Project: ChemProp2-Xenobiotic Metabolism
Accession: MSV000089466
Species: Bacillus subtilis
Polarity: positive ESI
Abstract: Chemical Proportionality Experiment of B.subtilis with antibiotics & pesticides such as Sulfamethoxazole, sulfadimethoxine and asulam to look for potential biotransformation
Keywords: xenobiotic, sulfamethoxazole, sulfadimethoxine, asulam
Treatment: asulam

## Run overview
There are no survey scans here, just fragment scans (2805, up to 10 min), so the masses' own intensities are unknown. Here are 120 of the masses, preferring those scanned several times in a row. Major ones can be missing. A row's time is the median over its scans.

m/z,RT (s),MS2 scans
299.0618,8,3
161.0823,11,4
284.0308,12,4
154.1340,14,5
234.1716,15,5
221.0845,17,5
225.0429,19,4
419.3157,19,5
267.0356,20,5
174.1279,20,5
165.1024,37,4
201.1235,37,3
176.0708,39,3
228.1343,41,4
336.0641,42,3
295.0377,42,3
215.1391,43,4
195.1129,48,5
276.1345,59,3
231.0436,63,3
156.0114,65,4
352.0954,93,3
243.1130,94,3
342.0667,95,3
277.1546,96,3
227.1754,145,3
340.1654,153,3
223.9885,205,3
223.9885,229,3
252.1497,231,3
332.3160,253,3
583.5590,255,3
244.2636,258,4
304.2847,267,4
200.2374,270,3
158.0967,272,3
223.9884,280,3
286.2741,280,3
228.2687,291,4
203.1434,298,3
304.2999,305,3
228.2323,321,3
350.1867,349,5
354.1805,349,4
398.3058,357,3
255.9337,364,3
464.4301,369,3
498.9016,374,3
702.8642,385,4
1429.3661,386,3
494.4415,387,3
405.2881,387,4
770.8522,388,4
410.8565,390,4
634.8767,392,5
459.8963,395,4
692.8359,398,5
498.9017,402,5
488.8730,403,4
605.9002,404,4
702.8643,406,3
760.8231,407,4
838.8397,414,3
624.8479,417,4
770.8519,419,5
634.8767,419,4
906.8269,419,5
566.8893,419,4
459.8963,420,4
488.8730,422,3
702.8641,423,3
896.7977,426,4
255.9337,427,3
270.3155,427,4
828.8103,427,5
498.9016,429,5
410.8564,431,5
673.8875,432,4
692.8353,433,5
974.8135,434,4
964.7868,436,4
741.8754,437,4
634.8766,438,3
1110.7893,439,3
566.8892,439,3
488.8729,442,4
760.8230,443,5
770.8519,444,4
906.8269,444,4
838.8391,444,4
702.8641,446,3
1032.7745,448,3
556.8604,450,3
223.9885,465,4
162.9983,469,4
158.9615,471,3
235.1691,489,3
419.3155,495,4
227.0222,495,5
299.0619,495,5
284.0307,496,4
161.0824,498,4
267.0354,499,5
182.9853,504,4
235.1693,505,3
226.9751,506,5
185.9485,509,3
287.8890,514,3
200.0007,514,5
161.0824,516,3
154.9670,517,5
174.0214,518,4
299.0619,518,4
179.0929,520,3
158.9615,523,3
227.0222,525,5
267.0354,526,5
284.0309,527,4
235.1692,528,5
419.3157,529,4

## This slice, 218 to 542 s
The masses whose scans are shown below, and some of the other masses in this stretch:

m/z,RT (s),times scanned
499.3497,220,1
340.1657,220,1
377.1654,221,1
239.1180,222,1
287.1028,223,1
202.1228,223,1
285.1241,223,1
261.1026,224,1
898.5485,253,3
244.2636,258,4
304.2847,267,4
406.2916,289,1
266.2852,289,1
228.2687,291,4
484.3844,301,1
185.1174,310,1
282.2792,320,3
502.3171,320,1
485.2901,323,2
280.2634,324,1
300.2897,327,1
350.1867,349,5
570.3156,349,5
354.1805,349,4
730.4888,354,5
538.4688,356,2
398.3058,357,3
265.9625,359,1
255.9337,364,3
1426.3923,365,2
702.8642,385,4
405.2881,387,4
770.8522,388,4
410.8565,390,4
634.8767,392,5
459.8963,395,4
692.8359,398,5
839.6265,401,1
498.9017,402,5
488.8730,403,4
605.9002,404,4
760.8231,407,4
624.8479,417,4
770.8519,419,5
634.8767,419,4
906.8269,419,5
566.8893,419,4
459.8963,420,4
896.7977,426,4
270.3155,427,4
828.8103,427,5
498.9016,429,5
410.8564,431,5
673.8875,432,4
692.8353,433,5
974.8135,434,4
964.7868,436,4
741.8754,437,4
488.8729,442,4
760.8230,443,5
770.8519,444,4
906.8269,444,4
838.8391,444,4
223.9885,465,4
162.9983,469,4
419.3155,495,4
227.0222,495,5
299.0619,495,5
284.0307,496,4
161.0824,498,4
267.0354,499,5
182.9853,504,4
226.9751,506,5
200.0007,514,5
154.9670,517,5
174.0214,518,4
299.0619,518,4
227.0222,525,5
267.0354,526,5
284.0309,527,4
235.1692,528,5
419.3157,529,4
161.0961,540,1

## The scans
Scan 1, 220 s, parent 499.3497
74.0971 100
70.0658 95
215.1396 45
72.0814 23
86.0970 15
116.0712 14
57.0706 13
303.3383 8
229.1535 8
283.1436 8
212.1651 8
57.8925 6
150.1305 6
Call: Low-mass fragments fit 116.0712 C5H10NO2+, 86.0970 C5H12N+. No confident formula. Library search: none.

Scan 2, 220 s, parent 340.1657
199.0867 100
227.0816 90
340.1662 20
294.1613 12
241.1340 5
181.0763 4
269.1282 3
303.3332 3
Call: [M+H]+ of C19H21N3O3; a weak lead is Cc1nc(C(=O)NC(CC(C)C)C(=O)O)cc2c1[nH]c1ccccc12 or something close to it.
Fragment ions: 340.1662: C19H22N3O3+ precursor; 294.1613: C18H20N3O+; 241.1340: C15H17N2O+; 227.0816: C13H11N2O2+; 199.0867: C12H11N2O+; 181.0763: C12H9N2+

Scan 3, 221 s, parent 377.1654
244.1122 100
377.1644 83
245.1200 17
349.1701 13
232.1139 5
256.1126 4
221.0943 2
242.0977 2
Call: Precursor loses CO to 349.1701. Candidate ion formulas, none certain: C26H21N2O+ 0.81. The first would be C26H20N2O as [M+H]+. If C26H21N2O+: peaks explained: 349.1701 C25H21N2+, 244.1122 C18H14N+. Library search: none.

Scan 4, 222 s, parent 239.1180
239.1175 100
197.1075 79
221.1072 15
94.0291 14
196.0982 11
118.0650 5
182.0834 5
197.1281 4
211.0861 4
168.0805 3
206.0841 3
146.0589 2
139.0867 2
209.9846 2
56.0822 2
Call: C15H15N2O+; most likely C15H14N2O as [M+H]+. No structure assigned.
Fragment ions: 239.1175: C15H15N2O+ precursor; 221.1072: C15H13N2+; 211.0861: C13H11N2O+; 197.1075: C13H13N2+; 118.0650: C8H8N+; 94.0291: C5H4NO+

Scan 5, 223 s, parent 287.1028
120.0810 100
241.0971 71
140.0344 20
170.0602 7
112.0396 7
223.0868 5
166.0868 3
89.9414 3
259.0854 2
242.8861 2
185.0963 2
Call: [M+H]+ of C15H14N2O4; best candidate, uncertain: O=C(NC(Cc1ccccc1)C(=O)O)c1ncccc1O.
Structure candidates for C15H14N2O4 [M+H]+, most likely first: O=C(NC(Cc1ccccc1)C(=O)O)c1ncccc1O (0.68); other (0.32)
Fragment ions: 241.0971: C14H13N2O2+; 223.0868: C14H11N2O+; 170.0602: C11H8NO+; 140.0344: C6H6NO3+; 120.0810: C8H10N+; 112.0396: C5H6NO2+

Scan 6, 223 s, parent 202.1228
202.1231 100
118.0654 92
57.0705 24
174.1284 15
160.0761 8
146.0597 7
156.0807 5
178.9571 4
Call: C13H16NO+; most likely C13H15NO as [M+H]+. No structure assigned.
Structure candidates for C13H15NO [M+H]+, most likely first: 1-(1H-indol-3-yl)-2-methylbutan-1-one, CCC(C)C(=O)c1c[nH]c2ccccc12 (0.10); other (0.90)
Fragment ions: 202.1231: C13H16NO+ precursor; 174.1284: C12H16N+; 160.0761: C10H10NO+; 156.0807: C11H10N+; 146.0597: C9H8NO+; 118.0654: C8H8N+; 57.0705: C4H9+

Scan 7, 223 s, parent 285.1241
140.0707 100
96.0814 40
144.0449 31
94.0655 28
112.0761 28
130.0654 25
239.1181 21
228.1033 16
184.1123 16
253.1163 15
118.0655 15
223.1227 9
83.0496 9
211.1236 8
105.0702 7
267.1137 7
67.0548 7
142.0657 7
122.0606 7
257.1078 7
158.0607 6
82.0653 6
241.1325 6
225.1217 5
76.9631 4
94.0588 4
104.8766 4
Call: C16H17N2O3+; most likely C16H16N2O3 as [M+H]+. No structure assigned.
Fragment ions: 267.1137: C16H15N2O2+; 239.1181: C15H15N2O+; 228.1033: C14H14NO2+; 223.1227: C15H15N2+; 211.1236: C14H15N2+; 184.1123: C13H14N+; 158.0607: C10H8NO+; 144.0449: C9H6NO+; 142.0657: C10H8N+; 140.0707: C7H10NO2+; 130.0654: C9H8N+; 122.0606: C7H8NO+; 118.0655: C8H8N+; 112.0761: C6H10NO+; 105.0702: C8H9+; 96.0814: C6H10N+; 94.0655: C6H8N+; 83.0496: C5H7O+; 82.0653: C5H8N+; 67.0548: C5H7+

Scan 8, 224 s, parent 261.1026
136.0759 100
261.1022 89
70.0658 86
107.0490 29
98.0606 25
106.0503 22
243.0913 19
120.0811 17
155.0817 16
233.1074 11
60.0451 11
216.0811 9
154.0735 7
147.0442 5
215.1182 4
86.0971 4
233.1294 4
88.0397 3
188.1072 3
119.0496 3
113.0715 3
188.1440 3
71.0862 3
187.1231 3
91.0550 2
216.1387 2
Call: The ion is C17H13N2O+. A better scan would help confirm this.

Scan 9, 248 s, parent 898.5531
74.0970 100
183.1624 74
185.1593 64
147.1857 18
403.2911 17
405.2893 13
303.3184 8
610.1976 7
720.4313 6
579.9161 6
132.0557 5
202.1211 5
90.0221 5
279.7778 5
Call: Low-mass fragments fit 132.0557 C7H6N3+, 74.0970 C4H12N+. No confident formula. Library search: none.

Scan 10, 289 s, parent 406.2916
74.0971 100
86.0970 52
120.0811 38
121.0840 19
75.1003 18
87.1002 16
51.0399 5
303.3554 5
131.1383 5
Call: Low-mass fragments fit 120.0811 C8H10N+, 86.0970 C5H12N+. No confident formula. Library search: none.

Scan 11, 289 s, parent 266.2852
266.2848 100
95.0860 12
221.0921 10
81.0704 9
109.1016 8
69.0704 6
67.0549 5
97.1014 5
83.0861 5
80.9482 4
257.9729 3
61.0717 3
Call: The ion is C18H36N+.
Fragment ions: 266.2848: C18H36N+ precursor; 109.1016: C8H13+; 97.1014: C7H13+; 95.0860: C7H11+; 83.0861: C6H11+; 81.0704: C6H9+; 69.0704: C5H9+; 67.0549: C5H7+

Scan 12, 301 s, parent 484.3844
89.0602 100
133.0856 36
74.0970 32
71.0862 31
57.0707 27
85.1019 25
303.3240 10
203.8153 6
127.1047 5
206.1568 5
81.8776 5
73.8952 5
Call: The ion is C24H54NO8+.
Fragment ions: 133.0856: C6H13O3+; 89.0602: C4H9O2+; 85.1019: C6H13+; 71.0862: C5H11+; 57.0707: C4H9+

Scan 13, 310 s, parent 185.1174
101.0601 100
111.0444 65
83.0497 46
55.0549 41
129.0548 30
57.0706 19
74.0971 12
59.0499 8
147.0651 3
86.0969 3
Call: The ion is C10H17O3+. Class: Fatty Acyls.
Fragment ions: 129.0548: C6H9O3+; 111.0444: C6H7O2+; 101.0601: C5H9O2+; 83.0497: C5H7O+; 59.0499: C3H7O+; 57.0706: C4H9+; 55.0549: C4H7+

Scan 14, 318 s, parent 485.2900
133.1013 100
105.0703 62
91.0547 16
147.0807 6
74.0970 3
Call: The ion is C29H41O6+. Class: Benzene and substituted derivatives.
Fragment ions: 147.0807: C10H11O+; 133.1013: C10H13+; 105.0703: C8H9+; 91.0547: C7H7+

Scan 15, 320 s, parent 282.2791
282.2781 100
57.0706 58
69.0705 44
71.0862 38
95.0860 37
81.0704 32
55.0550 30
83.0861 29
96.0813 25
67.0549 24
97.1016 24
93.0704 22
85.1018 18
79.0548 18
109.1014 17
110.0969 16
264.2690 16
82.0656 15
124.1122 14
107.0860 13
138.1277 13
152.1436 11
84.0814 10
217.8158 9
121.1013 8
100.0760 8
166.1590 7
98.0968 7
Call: The ion is C18H36NO+.
Fragment ions: 282.2781: C18H36NO+ precursor; 264.2690: C18H34N+; 166.1590: C11H20N+; 152.1436: C10H18N+; 138.1277: C9H16N+; 124.1122: C8H14N+; 121.1013: C9H13+; 110.0969: C7H12N+; 109.1014: C8H13+; 107.0860: C8H11+; 100.0760: C5H10NO+; 98.0968: C6H12N+; 97.1016: C7H13+; 96.0813: C6H10N+; 95.0860: C7H11+; 93.0704: C7H9+; 85.1018: C6H13+; 84.0814: C5H10N+; 83.0861: C6H11+; 82.0656: C5H8N+; 81.0704: C6H9+; 79.0548: C6H7+; 71.0862: C5H11+; 69.0705: C5H9+; 67.0549: C5H7+; 57.0706: C4H9+; 55.0550: C4H7+

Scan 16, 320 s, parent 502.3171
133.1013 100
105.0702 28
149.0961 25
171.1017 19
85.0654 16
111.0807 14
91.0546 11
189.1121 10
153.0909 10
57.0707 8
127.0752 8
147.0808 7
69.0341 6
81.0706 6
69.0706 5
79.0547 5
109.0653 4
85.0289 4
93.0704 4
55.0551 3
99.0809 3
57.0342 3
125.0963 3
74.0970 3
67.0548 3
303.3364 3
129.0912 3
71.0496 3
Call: Likely CCCc1ccc(C2OC(C(O)CO)C3OC(c4ccc(CCC)cc4)OC(CCC)C3O2)cc1 (C29H40O6, [M+NH4]+). Class: Benzene and substituted derivatives.
Structure candidates for C29H40O6 [M+NH4]+, most likely first: CCCc1ccc(C2OC(C(O)CO)C3OC(c4ccc(CCC)cc4)OC(CCC)C3O2)cc1 (0.80); other (0.20)
Fragment ions: 189.1121: C9H17O4+; 171.1017: C9H15O3+; 153.0909: C9H13O2+; 149.0961: C10H13O+; 147.0808: C10H11O+; 133.1013: C10H13+; 127.0752: C7H11O2+; 111.0807: C7H11O+; 109.0653: C7H9O+; 105.0702: C8H9+; 91.0546: C7H7+ benzyl/tropylium; 85.0654: C5H9O+; 85.0289: C4H5O2+; 81.0706: C6H9+; 79.0547: C6H7+; 69.0706: C5H9+; 69.0341: C4H5O+; 57.0707: C4H9+

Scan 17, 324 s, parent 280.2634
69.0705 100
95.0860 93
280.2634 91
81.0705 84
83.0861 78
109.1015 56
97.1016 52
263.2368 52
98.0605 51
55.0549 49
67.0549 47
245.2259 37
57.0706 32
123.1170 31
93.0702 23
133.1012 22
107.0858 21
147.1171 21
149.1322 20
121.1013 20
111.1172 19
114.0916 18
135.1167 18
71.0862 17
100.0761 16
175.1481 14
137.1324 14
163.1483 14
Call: The ion is C18H34NO+.
Fragment ions: 280.2634: C18H34NO+ precursor; 263.2368: C18H31O+; 245.2259: C18H29+; 163.1483: C12H19+; 149.1322: C11H17+; 147.1171: C11H15+; 137.1324: C10H17+; 135.1167: C10H15+; 133.1012: C10H13+; 123.1170: C9H15+; 121.1013: C9H13+; 114.0916: C6H12NO+; 111.1172: C8H15+; 109.1015: C8H13+; 107.0858: C8H11+; 100.0761: C5H10NO+; 98.0605: C5H8NO+; 97.1016: C7H13+; 95.0860: C7H11+; 93.0702: C7H9+; 83.0861: C6H11+; 81.0705: C6H9+; 71.0862: C5H11+; 69.0705: C5H9+; 67.0549: C5H7+; 57.0706: C4H9+; 55.0549: C4H7+

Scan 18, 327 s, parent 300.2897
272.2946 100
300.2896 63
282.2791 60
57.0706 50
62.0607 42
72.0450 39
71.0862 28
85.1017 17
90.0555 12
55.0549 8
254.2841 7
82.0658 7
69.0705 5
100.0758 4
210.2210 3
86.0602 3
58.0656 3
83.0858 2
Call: NAE 16:0, C18H37NO2, [M+H]+; N-acylethanolamine by its class-specific fragments.
Fragment ions: 300.2896: C18H38NO2+ precursor; 282.2791: C18H36NO+; 272.2946: C17H38NO+; 254.2841: C17H36N+; 100.0758: C5H10NO+; 90.0555: C3H8NO2+; 85.1017: C6H13+; 82.0658: C5H8N+; 72.0450: C3H6NO+; 71.0862: C5H11+; 69.0705: C5H9+; 62.0607: C2H8NO+; 57.0706: C4H9+; 55.0549: C4H7+

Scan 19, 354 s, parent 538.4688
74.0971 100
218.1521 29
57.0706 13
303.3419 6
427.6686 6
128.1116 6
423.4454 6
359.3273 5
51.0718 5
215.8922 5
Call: Ion formula probably C29H64NO7+. A better scan would help confirm this.
Fragment ions: 57.0706: C4H9+

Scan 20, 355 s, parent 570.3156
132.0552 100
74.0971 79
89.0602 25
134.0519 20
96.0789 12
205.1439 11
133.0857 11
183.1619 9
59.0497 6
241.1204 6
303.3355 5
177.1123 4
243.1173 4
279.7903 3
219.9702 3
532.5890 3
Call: Low-mass fragments fit 89.0602 C4H9O2+, 59.0497 C3H7O+. No confident formula. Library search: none.

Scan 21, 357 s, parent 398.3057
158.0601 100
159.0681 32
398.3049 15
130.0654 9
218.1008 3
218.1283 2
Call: Ion formula probably C26H40NO2+.
Structure candidates for C26H39NO2 [M+H]+, most likely first: CCCCCCCCCCCCCCCC(=O)OCc1ccc2cccnc2c1 (in silico) (0.05); quinolin-4-ylmethyl hexadecanoate, CCCCCCCCCCCCCCCC(=O)OCc1ccnc2ccccc12 (0.05); other (0.90)
Fragment ions: 398.3049: C26H40NO2+ precursor; 159.0681: C10H9NO+•; 158.0601: C10H8NO+; 130.0654: C9H8N+

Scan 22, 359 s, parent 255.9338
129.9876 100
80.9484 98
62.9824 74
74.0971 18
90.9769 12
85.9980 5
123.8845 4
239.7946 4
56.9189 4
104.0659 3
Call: Reads as inorganic or metal-containing ion.

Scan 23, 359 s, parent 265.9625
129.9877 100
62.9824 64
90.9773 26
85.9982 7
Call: Reads as inorganic or metal-containing ion.

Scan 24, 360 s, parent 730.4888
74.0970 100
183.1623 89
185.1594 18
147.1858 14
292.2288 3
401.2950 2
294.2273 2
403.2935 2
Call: Low-mass fragments fit 74.0970 C4H12N+. Candidate ion formulas, none certain: C42H68NO9+ 0.45. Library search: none.

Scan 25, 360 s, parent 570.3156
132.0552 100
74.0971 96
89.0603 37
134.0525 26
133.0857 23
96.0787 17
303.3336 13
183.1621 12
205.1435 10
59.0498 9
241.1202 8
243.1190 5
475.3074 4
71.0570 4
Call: Low-mass fragments fit 133.0857 C6H13O3+, 89.0603 C4H9O2+. No confident formula. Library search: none.

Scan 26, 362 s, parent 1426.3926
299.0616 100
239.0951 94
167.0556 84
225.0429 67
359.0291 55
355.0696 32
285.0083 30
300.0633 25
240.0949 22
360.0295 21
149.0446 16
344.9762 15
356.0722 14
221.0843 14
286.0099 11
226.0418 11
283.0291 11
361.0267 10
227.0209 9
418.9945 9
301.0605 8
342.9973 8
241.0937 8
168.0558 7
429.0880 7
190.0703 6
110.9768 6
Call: Reads as siloxane background ion.

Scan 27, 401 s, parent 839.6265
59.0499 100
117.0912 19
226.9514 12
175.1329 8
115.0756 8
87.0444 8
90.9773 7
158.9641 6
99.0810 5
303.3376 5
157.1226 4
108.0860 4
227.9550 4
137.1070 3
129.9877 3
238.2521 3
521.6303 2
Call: Low-mass fragments fit 117.0912 C6H13O2+, 115.0756 C6H11O2+, 87.0444 C4H7O2+. No confident formula. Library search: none.

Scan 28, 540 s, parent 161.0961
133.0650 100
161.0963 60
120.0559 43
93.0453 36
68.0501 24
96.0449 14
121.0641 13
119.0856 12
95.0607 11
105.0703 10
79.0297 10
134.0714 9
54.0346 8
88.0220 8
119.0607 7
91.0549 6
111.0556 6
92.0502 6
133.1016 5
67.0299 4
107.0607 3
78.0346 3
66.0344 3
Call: Ion formula probably C11H13O+.

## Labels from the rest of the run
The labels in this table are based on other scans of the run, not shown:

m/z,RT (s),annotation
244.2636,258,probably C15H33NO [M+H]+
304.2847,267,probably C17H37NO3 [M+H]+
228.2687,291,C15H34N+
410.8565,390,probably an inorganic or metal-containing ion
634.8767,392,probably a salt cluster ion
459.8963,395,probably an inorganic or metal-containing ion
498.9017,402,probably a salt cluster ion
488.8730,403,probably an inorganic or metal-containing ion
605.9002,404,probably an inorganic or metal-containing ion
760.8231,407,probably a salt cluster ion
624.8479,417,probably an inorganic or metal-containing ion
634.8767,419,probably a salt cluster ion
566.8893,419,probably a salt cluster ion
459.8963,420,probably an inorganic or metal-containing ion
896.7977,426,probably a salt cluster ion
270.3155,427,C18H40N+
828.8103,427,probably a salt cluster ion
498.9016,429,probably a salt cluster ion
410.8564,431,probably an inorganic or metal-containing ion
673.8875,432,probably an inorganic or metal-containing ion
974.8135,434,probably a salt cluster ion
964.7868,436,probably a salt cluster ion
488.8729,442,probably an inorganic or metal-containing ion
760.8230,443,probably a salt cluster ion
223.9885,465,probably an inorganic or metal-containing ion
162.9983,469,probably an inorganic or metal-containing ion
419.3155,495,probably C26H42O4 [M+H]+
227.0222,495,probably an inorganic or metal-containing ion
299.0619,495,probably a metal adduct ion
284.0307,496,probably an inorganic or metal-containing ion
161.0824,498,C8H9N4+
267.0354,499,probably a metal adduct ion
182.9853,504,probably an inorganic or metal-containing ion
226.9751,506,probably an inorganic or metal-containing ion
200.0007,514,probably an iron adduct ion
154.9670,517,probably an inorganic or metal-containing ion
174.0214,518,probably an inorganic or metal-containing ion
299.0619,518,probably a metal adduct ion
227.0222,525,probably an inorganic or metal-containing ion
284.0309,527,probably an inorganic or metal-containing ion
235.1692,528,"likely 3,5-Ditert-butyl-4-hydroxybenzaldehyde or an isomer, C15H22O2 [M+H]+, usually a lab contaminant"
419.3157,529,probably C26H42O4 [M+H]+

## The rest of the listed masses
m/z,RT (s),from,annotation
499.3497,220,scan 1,unknown
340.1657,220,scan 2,"tentatively Cc1nc(C(=O)NC(CC(C)C)C(=O)O)cc2c1[nH]c1ccccc12 or an isomer, C19H21N3O3 [M+H]+"
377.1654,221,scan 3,unknown
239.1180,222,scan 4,probably C15H14N2O [M+H]+
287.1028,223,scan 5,"tentatively O=C(NC(Cc1ccccc1)C(=O)O)c1ncccc1O, C15H14N2O4 [M+H]+"
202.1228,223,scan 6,probably C13H15NO [M+H]+
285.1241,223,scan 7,probably C16H16N2O3 [M+H]+
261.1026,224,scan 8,probably C17H13N2O+
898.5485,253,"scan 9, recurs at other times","unknown (perhaps background, or a peak's tail)"
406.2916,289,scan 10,unknown
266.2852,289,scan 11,C18H36N+
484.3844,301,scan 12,C24H54NO8+
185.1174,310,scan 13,C10H17O3+
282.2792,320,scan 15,C18H36NO+
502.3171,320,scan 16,"likely CCCc1ccc(C2OC(C(O)CO)C3OC(c4ccc(CCC)cc4)OC(CCC)C3O2)cc1, C29H40O6 [M+NH4]+"
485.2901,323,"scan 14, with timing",probably [M+H]+ of the molecule that gives 502.3171 (C29H40O6)
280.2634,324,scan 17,C18H34NO+
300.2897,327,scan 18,"NAE 16:0, C18H37NO2 [M+H]+"
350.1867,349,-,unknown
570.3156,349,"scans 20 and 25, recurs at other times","unknown (perhaps background, or a peak's tail)"
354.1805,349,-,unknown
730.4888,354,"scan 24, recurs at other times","unknown (perhaps background, or a peak's tail)"
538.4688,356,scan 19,tentatively C29H64NO7+
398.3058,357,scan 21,tentatively C26H40NO2+
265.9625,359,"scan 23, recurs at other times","probably an inorganic or metal-containing ion (perhaps background, or a peak's tail)"
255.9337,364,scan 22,probably an inorganic or metal-containing ion
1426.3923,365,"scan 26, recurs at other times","probably a siloxane background ion (perhaps background, or a peak's tail)"
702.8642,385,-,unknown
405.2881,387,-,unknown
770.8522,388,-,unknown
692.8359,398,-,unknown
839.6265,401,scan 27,unknown
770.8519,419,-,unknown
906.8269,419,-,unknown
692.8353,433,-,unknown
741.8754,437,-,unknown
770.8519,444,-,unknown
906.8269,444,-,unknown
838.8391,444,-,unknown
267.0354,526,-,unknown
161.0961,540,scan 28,tentatively C11H13O+

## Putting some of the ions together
- At 320 s, 2 masses probably come from one molecule, likely CCCc1ccc(C2OC(C(O)CO)C3OC(c4ccc(CCC)cc4)OC(CCC)C3O2)cc1 (C29H40O6): 502.3171 [M+NH4]+ and 485.2901 [M+H]+.